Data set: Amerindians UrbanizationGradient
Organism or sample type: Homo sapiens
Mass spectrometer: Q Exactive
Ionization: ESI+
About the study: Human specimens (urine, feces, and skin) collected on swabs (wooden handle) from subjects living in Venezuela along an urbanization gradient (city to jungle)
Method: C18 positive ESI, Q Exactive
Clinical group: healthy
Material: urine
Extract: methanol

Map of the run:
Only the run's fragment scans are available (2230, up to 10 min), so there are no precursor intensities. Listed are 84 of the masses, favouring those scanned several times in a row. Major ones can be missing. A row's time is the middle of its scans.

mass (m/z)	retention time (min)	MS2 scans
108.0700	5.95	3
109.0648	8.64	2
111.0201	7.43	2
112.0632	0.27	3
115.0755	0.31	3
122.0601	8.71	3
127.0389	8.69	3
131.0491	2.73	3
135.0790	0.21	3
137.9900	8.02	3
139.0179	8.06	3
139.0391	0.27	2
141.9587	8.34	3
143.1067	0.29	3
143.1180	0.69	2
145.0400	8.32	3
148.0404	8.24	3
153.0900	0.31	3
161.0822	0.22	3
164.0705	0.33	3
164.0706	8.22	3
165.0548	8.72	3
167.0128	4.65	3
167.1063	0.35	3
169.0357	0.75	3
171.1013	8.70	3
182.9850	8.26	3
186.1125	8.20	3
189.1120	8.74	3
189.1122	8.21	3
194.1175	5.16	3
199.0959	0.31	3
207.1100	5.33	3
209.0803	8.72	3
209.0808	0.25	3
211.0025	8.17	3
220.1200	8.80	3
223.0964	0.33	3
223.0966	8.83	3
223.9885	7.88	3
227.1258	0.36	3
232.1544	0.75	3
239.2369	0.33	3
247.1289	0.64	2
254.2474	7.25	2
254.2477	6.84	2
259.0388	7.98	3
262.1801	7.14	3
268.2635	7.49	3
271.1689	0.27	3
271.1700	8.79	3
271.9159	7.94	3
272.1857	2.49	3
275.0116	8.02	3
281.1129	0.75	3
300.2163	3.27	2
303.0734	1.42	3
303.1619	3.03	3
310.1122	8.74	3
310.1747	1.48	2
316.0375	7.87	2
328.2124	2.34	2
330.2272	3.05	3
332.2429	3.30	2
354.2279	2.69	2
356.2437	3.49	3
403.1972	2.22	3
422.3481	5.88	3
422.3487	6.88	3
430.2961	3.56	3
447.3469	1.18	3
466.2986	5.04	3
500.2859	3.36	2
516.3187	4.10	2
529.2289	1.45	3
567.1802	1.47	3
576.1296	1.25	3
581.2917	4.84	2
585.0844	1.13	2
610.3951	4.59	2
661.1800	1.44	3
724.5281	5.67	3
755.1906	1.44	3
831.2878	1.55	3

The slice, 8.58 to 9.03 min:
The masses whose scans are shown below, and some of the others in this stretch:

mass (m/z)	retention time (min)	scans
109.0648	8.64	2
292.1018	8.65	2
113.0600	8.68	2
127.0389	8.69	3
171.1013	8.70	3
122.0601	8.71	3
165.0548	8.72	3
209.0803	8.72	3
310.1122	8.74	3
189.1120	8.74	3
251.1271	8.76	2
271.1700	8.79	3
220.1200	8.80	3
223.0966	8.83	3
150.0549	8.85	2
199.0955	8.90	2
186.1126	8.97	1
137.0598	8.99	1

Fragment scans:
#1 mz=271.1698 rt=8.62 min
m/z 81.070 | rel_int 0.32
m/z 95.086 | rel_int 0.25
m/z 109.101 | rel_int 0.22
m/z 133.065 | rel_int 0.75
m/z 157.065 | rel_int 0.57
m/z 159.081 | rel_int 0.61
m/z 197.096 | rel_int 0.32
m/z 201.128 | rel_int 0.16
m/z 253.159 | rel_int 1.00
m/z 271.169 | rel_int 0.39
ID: Tentative: Estrone (C18H22O2, [M+H]+), CC12CCC3c4ccc(O)cc4CCC3C1CCC2=O, or a close isomer. Class: Steroids and steroid derivatives.
Assigned peaks: 271.169 = C18H23O2+ (precursor) | 253.159 = C18H21O+ | 201.128 = C14H17O+ | 197.096 = C14H13O+ | 159.081 = C11H11O+ | 157.065 = C11H9O+ | 133.065 = C9H9O+ | 109.101 = C8H13+ | 95.086 = C7H11+ | 81.070 = C6H9+

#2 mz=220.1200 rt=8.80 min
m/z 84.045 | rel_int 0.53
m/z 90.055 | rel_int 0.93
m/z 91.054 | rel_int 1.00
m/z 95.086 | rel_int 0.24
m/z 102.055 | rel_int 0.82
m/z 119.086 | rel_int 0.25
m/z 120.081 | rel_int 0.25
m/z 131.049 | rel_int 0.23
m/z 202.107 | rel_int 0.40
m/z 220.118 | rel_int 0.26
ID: Composition C9H18NO5+; not identified further. Estimated probability 0.92.
Assigned peaks: 220.118 = C9H18NO5+ (precursor) | 202.107 = C9H16NO4+ | 131.049 = C9H7O+ | 120.081 = C8H10N+ | 102.055 = C4H8NO2+ | 95.086 = C7H11+ | 91.054 = C7H7+ | 90.055 = C3H8NO2+ | 84.045 = C4H6NO+

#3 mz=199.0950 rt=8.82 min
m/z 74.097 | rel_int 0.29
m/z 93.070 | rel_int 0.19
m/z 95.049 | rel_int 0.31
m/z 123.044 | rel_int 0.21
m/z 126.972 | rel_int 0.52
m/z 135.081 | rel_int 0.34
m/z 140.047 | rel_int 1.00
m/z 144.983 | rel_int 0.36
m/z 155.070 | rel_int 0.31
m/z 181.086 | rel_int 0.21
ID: C10H15O4+; most likely C10H14O4 as [M+H]+. No structure assigned. Estimated probability 0.77.
Assigned peaks: 181.086 = C10H13O3+ | 155.070 = C8H11O3+ | 140.047 = C7H8O3+• | 135.081 = C9H11O+ | 123.044 = C7H7O2+ | 95.049 = C6H7O+ | 93.070 = C7H9+

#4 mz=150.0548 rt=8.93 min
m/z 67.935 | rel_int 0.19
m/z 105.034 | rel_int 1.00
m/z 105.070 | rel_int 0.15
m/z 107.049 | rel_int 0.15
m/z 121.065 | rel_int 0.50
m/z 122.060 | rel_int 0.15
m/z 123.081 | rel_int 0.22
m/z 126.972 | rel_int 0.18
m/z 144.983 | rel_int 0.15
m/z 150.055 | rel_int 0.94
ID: Composition C8H8NO2+; not identified further.

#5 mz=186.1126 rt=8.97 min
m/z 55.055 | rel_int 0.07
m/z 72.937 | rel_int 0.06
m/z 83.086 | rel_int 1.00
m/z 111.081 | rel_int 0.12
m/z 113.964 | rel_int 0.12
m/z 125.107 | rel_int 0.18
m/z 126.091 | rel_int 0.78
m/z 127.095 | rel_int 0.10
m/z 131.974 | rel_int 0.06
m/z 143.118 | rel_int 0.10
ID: Composition C9H16NO3+; not identified further. Estimated probability 0.99.
Assigned peaks: 126.091 = C7H12NO+ | 111.081 = C7H11O+ | 83.086 = C6H11+ | 55.055 = C4H7+

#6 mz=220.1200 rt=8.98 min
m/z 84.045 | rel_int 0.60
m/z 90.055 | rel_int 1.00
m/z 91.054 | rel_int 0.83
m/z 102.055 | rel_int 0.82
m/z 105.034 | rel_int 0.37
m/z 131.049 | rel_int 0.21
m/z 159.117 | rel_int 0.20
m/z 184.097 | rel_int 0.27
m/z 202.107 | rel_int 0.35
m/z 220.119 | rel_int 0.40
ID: Composition C9H18NO5+; not identified further. Estimated probability 0.92.
Assigned peaks: 220.119 = C9H18NO5+ (precursor) | 202.107 = C9H16NO4+ | 184.097 = C9H14NO3+ | 131.049 = C9H7O+ | 105.034 = C7H5O+ | 102.055 = C4H8NO2+ | 91.054 = C7H7+ | 90.055 = C3H8NO2+ | 84.045 = C4H6NO+

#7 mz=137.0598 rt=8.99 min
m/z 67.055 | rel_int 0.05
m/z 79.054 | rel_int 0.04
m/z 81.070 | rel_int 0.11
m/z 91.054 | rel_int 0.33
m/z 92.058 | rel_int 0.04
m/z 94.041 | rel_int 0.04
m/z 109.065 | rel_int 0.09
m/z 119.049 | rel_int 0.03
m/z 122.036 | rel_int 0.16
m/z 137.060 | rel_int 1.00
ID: Composition C8H9O2+; not identified further. Possibly formed in the source. Estimated probability 1.00.
Assigned peaks: 137.060 = C8H9O2+ (precursor) | 122.036 = C7H6O2+• | 119.049 = C8H7O+ | 109.065 = C7H9O+ | 94.041 = C6H6O+• | 91.054 = C7H7+ | 81.070 = C6H9+ | 79.054 = C6H7+ | 67.055 = C5H7+

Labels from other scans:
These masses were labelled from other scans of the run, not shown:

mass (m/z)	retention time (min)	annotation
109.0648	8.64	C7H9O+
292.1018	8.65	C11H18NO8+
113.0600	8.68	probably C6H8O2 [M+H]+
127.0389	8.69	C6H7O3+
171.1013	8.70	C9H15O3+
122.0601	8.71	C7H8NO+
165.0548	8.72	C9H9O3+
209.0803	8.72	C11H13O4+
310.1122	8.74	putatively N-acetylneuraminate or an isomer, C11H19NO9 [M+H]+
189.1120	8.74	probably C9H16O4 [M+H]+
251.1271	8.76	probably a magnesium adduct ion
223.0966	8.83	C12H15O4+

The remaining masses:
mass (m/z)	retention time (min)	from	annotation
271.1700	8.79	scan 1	tentatively Estrone or an isomer, C18H22O2 [M+H]+
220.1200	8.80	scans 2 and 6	C9H18NO5+
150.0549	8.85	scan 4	probably C8H8NO2+
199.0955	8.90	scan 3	probably C10H14O4 [M+H]+
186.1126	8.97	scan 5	C9H16NO3+
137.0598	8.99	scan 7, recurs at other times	C8H9O2+ (perhaps background, or a peak's tail)